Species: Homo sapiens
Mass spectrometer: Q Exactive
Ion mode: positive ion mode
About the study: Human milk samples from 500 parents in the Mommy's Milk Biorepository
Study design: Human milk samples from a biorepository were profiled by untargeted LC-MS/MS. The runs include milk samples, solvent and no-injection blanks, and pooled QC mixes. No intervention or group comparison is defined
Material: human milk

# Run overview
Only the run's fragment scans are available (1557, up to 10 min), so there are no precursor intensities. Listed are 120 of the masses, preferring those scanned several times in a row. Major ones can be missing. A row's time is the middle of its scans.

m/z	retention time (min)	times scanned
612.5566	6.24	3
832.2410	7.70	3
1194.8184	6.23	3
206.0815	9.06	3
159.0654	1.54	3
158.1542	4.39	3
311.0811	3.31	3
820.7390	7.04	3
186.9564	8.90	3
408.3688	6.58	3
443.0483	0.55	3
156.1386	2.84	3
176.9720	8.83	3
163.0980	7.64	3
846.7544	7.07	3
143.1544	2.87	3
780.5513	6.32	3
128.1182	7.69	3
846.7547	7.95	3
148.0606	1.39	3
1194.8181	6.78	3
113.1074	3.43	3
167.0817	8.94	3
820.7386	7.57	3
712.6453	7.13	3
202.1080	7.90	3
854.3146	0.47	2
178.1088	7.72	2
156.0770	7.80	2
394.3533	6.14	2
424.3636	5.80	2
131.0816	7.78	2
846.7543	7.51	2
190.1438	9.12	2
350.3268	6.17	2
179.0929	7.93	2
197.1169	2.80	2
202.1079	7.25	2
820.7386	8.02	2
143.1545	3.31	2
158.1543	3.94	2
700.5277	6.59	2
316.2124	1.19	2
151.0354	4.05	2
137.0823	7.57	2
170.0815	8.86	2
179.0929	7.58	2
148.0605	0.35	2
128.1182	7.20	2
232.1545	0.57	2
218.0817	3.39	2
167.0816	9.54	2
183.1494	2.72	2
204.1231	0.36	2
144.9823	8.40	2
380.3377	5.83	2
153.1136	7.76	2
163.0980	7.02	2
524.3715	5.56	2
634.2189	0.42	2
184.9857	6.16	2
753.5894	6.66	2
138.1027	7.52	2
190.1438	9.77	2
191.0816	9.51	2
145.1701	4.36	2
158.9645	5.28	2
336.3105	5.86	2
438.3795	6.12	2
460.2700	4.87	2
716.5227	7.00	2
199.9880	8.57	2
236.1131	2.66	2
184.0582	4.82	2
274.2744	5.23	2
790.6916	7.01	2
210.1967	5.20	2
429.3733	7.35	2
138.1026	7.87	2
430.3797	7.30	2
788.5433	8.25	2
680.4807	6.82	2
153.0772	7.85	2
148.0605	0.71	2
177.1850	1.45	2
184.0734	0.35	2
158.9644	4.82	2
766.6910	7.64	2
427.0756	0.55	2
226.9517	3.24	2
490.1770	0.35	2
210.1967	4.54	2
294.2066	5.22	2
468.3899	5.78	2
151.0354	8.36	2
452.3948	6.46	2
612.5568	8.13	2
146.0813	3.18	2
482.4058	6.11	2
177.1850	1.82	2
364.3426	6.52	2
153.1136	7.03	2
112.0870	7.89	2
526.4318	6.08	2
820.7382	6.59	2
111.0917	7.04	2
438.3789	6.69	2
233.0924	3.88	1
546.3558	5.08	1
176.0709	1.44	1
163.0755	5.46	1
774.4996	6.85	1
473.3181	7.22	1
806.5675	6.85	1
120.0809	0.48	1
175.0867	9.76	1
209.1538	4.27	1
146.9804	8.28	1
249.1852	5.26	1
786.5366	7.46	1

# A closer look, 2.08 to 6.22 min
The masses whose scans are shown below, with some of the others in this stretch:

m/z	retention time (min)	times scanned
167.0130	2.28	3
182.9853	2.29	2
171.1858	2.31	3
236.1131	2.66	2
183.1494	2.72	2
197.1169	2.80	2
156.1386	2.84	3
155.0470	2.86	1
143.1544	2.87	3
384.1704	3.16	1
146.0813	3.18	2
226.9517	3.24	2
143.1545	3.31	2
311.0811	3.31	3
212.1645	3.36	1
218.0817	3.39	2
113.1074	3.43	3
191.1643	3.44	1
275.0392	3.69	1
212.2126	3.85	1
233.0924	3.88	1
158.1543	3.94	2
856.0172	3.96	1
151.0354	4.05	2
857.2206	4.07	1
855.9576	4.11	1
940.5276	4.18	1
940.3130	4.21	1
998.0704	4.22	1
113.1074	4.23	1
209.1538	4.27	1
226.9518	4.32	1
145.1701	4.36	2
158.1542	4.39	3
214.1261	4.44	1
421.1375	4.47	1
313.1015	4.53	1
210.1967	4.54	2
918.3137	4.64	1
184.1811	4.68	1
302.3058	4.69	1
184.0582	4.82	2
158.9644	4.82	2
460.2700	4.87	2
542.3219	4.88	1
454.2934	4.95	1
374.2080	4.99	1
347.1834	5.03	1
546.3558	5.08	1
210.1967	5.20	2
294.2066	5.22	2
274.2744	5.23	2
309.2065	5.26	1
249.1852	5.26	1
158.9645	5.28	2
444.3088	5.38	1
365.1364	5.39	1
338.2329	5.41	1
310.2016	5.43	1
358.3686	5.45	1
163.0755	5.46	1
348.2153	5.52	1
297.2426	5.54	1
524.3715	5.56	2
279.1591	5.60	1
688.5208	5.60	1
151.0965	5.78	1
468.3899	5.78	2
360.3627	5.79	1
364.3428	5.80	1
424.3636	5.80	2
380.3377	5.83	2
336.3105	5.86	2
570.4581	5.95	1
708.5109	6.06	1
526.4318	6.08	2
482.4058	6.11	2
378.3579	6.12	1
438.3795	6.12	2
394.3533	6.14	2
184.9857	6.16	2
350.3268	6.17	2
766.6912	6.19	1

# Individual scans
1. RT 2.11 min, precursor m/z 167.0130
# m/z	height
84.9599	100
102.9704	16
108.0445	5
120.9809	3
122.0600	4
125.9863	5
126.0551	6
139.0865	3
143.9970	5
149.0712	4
Reads as calcium adduct ion (CaC5H7N2O2+).

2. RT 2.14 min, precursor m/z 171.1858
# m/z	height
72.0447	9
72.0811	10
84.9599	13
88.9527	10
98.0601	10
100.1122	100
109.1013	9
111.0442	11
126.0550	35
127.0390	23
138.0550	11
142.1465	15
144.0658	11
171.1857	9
Likely formula C10H22N2 ([M+H]+, ion C10H23N2+).

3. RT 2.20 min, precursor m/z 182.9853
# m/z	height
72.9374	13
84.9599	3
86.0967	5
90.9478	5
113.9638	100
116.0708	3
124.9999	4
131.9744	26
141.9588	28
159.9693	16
Reads as inorganic or metal-containing ion.

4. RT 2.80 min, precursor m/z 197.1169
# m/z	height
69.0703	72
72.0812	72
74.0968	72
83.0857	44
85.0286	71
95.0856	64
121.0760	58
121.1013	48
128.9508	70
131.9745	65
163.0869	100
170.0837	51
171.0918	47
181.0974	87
Tentative composition C11H17O3+. A better scan would help confirm this. Some main peaks are unassigned, so the spectrum may be mixed.

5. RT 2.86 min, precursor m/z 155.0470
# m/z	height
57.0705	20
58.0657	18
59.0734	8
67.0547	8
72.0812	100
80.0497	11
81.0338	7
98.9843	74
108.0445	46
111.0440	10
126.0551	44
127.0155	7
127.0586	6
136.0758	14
Ion formula C4H12O4P+; adduct and structure open. Possibly formed in the source. Some main peaks are unassigned, so the spectrum may be mixed.

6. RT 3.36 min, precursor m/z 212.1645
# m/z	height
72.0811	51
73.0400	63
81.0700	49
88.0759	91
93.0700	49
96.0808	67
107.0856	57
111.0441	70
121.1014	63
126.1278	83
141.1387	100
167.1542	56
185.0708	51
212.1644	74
Ion formula C12H22NO2+; adduct and structure open.
Annotated peaks: 72.0811 C4H10N+ | 81.0700 C6H9+ | 88.0759 C4H10NO+ | 93.0700 C7H9+ | 96.0808 C6H10N+ | 107.0856 C8H11+ | 111.0441 C6H7O2+ | 121.1014 C9H13+ (C3H9NO2 lost) | 126.1278 C8H16N+ (C4H6O2 lost) | 212.1644 C12H22NO2+ (precursor)

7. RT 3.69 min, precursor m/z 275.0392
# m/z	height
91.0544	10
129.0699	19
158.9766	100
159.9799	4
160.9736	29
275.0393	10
Tentative composition C16H13Cl2+.
Annotated peaks: 91.0544 C7H7+ | 129.0699 C10H9+ | 158.9766 C7H5Cl2+ | 275.0393 C16H13Cl2+ (precursor)

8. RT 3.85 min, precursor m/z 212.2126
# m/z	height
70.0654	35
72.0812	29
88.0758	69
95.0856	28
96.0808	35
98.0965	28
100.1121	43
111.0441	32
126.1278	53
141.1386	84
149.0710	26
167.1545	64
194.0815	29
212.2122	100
Likely formula C12H25N3 ([M+H]+, ion C12H26N3+). A better scan would help confirm this.
Annotated peaks: 70.0654 C4H8N+ | 72.0812 C4H10N+ | 95.0856 C7H11+ | 96.0808 C6H10N+ | 98.0965 C6H12N+ | 100.1121 C6H14N+ | 126.1278 C8H16N+ (C4H10N2 lost) | 141.1386 C8H17N2+ (C4H9N lost) | 167.1545 C10H19N2+ (C2H7N lost) | 212.2122 C12H26N3+ (precursor)

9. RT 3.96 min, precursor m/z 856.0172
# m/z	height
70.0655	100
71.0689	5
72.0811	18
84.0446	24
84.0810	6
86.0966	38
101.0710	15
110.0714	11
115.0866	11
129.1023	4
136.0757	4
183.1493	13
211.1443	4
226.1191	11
Low-mass fragments fit 115.0866 C5H11N2O+, 110.0714 C5H8N3+, 101.0710 C4H9N2O+, 86.0966 C5H12N+, 84.0810 C5H10N+, 84.0446 C4H6NO+, 72.0811 C4H10N+, 70.0655 C4H8N+.

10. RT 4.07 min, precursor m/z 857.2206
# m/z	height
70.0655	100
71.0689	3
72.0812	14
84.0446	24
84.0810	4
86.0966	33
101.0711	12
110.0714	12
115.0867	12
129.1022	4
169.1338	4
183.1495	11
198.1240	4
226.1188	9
Low-mass fragments fit 115.0867 C5H11N2O+, 110.0714 C5H8N3+, 101.0711 C4H9N2O+, 86.0966 C5H12N+, 84.0446 C4H6NO+, 72.0812 C4H10N+, 70.0655 C4H8N+.

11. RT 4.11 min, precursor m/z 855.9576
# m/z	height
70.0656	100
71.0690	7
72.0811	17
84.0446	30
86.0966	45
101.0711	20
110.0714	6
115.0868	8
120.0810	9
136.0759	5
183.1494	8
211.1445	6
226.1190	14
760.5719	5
Low-mass fragments fit 136.0759 C8H10NO+, 120.0810 C8H10N+, 115.0868 C5H11N2O+, 110.0714 C5H8N3+, 101.0711 C4H9N2O+, 86.0966 C5H12N+, 84.0446 C4H6NO+, 72.0811 C4H10N+, 70.0656 C4H8N+.

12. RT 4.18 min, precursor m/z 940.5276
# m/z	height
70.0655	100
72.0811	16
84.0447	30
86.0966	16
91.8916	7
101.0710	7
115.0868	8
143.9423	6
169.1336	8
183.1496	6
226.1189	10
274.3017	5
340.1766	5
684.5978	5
Low-mass fragments fit 169.1336 C9H17N2O+, 115.0868 C5H11N2O+, 101.0710 C4H9N2O+, 86.0966 C5H12N+, 84.0447 C4H6NO+, 72.0811 C4H10N+, 70.0655 C4H8N+.

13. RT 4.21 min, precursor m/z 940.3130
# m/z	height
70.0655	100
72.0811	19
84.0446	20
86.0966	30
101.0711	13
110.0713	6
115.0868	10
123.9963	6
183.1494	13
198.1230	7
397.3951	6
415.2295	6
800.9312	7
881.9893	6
Low-mass fragments fit 115.0868 C5H11N2O+, 110.0713 C5H8N3+, 101.0711 C4H9N2O+, 86.0966 C5H12N+, 84.0446 C4H6NO+, 72.0811 C4H10N+, 70.0655 C4H8N+.

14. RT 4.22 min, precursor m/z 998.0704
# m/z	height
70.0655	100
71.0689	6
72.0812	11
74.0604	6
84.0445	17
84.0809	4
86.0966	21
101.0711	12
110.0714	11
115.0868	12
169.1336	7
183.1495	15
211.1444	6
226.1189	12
Low-mass fragments fit 169.1336 C9H17N2O+, 115.0868 C5H11N2O+, 110.0714 C5H8N3+, 101.0711 C4H9N2O+, 86.0966 C5H12N+, 84.0445 C4H6NO+, 74.0604 C3H8NO+, 72.0812 C4H10N+, 70.0655 C4H8N+.

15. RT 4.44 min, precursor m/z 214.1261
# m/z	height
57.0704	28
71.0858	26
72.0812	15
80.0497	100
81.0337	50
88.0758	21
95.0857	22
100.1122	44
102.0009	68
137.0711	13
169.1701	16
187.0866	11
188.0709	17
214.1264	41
Likely Octhilinone, CCCCCCCCn1sccc1=O (C11H19NOS, [M+H]+).
Annotated peaks: 57.0704 C4H9+ (piece *CCCC) | 71.0858 C5H11+ (piece *CCCCC) | 72.0812 C4H10N+ | 80.0497 C5H6N+ | 81.0337 C5H5O+ | 88.0758 C4H10NO+ | 95.0857 C7H11+ | 100.1122 C6H14N+ | 102.0009 C3H4NOS+ | 214.1264 C11H20NOS+ (precursor)
Structure candidates for C11H19NOS [M+H]+, most likely first: 71% Octhilinone, CCCCCCCCn1sccc1=O | 5% CCCCCCCCOC(=S)CC#N (in silico) | 24% none of these

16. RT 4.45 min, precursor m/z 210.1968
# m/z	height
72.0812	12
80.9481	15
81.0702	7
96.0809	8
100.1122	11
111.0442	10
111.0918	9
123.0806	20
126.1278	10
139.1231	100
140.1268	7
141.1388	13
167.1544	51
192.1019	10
Tentative composition C12H24N3+.
Annotated peaks: 72.0812 C4H10N+ | 81.0702 C6H9+ | 96.0809 C6H10N+ | 100.1122 C6H14N+ | 111.0918 C6H11N2+ (C6H13N lost) | 126.1278 C8H16N+ (C4H8N2 lost) | 139.1231 C8H15N2+ (C4H9N lost) | 141.1388 C8H17N2+ (C4H7N lost) | 167.1544 C10H19N2+ (C2H5N lost)

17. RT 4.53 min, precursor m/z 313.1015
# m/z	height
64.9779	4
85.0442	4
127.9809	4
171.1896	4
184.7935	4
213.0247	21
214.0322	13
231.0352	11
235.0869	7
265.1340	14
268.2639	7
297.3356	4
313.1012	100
Candidate ion formulas, none certain: C17H17N2O2S+ 0.23.

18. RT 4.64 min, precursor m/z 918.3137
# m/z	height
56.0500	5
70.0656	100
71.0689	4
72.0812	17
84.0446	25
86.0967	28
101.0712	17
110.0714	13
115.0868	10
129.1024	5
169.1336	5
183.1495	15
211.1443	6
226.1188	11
Low-mass fragments fit 129.1024 C6H13N2O+, 115.0868 C5H11N2O+, 110.0714 C5H8N3+, 101.0712 C4H9N2O+, 86.0967 C5H12N+, 84.0446 C4H6NO+, 72.0812 C4H10N+, 70.0656 C4H8N+, 56.0500 C3H6N+.

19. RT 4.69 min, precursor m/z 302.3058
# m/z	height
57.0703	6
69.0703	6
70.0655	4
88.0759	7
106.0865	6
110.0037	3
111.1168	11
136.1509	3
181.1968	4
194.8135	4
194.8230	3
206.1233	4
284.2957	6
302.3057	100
Likely formula C18H39NO2 ([M+H]+, ion C18H40NO2+).
Annotated peaks: 57.0703 C4H9+ | 69.0703 C5H9+ | 70.0655 C4H8N+ | 88.0759 C4H10NO+ | 106.0865 C4H12NO2+ | 111.1168 C8H15+ | 284.2957 C18H38NO+ (H2O lost) | 302.3057 C18H40NO2+ (precursor)
Structure candidates, most likely first: 20% 2,2'-(Tetradecylimino)diethanol, CCCCCCCCCCCCCCN(CCO)CCO as [M+H]+ | 5% stearic acid, CCCCCCCCCCCCCCCCCC(=O)O as [M+NH4]+ | 75% none of these

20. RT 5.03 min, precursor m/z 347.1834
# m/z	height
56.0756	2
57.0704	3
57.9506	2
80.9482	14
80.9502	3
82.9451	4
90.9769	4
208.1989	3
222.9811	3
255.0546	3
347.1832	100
Tentative composition C18H28NaO5+. Another ion of the same compound would help confirm this.

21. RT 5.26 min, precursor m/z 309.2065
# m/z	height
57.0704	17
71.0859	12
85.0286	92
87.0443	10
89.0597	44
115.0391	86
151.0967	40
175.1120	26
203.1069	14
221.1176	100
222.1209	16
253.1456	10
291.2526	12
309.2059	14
Likely formula C18H28O4 ([M+H]+, ion C18H29O4+).
Annotated peaks: 57.0704 C4H9+ | 71.0859 C5H11+ | 85.0286 C4H5O2+ | 87.0443 C4H7O2+ | 115.0391 C5H7O3+ | 151.0967 C6H15O4+ | 175.1120 C12H15O+ | 221.1176 C13H17O3+ (C5H12O lost) | 309.2059 C18H29O4+ (precursor)

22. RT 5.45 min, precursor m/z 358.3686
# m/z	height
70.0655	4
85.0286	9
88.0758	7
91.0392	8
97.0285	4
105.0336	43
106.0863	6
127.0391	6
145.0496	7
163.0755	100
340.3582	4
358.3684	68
Ion formula C22H48NO2+; adduct and structure open.

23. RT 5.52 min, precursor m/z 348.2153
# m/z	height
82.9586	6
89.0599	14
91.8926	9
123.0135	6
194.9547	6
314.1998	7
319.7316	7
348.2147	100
Tentative composition C18H31NNaO4+. A better scan would help confirm this.

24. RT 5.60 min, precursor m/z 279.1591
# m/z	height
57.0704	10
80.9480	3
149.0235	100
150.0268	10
Likely formula C16H22O4 ([M+H]+, ion C16H23O4+).
Annotated peaks: 57.0704 C4H9+ | 149.0235 C8H5O3+

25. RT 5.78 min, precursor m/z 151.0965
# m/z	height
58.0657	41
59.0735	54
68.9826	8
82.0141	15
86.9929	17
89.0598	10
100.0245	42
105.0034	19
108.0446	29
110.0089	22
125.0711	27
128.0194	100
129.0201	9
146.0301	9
Tentative composition C6H15O4+. Possibly formed in the source. Some main peaks are unassigned, so the spectrum may be mixed.

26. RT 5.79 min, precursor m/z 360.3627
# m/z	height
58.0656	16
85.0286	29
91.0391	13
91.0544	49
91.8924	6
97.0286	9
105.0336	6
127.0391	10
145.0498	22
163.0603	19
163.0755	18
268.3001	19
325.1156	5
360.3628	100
Low-mass fragments fit 145.0498 C6H9O4+, 127.0391 C6H7O3+, 97.0286 C5H5O2+, 91.0544 C7H7+, 91.0391 C3H7O3+, 85.0286 C4H5O2+, 58.0656 C3H8N+.

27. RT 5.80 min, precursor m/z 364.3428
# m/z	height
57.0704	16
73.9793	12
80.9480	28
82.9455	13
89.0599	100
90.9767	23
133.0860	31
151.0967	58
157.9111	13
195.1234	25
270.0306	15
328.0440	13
Tentative composition C20H46NO4+. A better scan would help confirm this.
Annotated peaks: 57.0704 C4H9+ | 151.0967 C6H15O4+
Structure candidates for C20H42O4 [M+NH4]+, most likely first: 25% 2-[2-(2-tetradecoxyethoxy)ethoxy]ethanol, CCCCCCCCCCCCCCOCCOCCOCCO | 75% none of these

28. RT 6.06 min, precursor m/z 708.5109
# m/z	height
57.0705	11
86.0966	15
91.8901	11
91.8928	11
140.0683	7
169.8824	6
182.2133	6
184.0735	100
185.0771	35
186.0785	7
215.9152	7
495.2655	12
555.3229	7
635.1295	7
Low-mass fragments fit 86.0966 C5H12N+.

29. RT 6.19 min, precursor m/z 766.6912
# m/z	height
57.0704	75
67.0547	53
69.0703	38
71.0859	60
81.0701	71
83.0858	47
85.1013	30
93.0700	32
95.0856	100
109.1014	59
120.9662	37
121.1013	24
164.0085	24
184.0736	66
Low-mass fragments fit 121.1013 C9H13+, 109.1014 C8H13+, 95.0856 C7H11+, 93.0700 C7H9+, 85.1013 C6H13+, 83.0858 C6H11+, 81.0701 C6H9+, 71.0859 C5H11+, 69.0703 C5H9+, 67.0547 C5H7+.

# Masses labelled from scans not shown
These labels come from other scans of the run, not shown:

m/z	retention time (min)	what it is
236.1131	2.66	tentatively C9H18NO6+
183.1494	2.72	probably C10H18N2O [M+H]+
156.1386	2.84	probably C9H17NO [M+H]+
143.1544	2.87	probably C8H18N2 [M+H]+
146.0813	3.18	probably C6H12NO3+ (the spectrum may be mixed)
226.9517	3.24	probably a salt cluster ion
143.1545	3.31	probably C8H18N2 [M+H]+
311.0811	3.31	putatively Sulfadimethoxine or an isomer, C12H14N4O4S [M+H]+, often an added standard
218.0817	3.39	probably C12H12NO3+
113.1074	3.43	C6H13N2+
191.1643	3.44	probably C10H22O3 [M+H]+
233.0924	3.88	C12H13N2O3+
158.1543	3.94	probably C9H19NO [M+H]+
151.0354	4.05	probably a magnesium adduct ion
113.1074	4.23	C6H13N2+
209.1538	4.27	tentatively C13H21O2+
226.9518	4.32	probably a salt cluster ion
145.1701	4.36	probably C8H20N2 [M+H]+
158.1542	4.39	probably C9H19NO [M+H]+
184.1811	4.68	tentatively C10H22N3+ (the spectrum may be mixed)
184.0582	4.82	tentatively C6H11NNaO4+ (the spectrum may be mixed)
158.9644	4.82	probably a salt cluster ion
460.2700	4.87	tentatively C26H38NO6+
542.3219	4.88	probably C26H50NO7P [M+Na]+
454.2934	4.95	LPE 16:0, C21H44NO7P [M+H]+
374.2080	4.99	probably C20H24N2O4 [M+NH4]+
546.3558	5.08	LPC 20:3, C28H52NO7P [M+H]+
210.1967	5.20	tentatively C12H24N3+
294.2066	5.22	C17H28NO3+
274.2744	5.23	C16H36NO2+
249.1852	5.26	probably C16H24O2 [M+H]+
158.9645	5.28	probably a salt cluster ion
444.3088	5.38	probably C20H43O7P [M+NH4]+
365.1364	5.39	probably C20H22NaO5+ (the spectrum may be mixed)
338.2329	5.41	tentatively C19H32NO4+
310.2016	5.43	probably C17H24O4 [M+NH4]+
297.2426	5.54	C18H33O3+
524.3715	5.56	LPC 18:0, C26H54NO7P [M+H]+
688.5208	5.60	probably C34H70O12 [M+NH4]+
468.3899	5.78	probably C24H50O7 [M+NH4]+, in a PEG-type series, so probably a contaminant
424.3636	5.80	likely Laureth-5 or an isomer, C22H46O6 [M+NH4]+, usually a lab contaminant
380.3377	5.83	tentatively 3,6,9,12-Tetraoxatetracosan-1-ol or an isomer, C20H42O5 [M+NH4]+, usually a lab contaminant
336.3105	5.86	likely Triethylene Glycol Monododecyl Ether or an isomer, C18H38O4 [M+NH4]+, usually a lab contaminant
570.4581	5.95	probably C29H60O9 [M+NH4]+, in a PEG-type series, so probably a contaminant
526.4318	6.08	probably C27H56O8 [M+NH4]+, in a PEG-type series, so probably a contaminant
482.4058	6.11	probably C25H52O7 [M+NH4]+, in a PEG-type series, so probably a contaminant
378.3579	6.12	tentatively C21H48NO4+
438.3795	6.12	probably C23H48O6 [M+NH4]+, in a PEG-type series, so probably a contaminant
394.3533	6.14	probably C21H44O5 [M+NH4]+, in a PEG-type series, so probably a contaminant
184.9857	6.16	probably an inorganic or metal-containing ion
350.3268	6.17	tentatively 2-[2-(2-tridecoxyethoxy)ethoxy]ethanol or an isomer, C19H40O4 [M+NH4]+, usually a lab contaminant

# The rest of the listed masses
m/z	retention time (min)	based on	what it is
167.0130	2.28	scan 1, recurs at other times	probably a calcium adduct ion (perhaps background, or a peak's tail)
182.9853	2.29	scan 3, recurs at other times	probably an inorganic or metal-containing ion (perhaps background, or a peak's tail)
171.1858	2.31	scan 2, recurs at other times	probably C10H22N2 [M+H]+ (perhaps background, or a peak's tail)
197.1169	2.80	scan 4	tentatively C11H17O3+ (the spectrum may be mixed)
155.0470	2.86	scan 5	probably C4H12O4P+ (the spectrum may be mixed)
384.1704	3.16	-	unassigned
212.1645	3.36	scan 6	C12H22NO2+
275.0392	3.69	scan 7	tentatively C16H13Cl2+
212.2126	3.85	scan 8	probably C12H25N3 [M+H]+
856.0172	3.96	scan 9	unassigned
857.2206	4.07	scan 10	unassigned
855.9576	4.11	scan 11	unassigned
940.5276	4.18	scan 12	unassigned
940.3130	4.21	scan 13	unassigned
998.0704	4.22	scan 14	unassigned
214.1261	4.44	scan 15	likely Octhilinone, C11H19NOS [M+H]+, usually a lab contaminant
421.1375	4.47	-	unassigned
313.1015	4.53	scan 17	unassigned
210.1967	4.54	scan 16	tentatively C12H24N3+
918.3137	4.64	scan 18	unassigned
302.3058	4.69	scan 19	probably C18H39NO2 [M+H]+
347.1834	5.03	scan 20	tentatively C18H28NaO5+
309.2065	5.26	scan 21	probably C18H28O4 [M+H]+
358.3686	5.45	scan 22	probably C22H48NO2+
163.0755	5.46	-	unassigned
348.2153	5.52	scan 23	tentatively C18H31NNaO4+
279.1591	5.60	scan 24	probably C16H22O4 [M+H]+
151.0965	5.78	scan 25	tentatively C6H15O4+ (the spectrum may be mixed)
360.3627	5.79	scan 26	unassigned
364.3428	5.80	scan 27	tentatively C20H46NO4+
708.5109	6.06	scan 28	unassigned
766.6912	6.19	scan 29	unassigned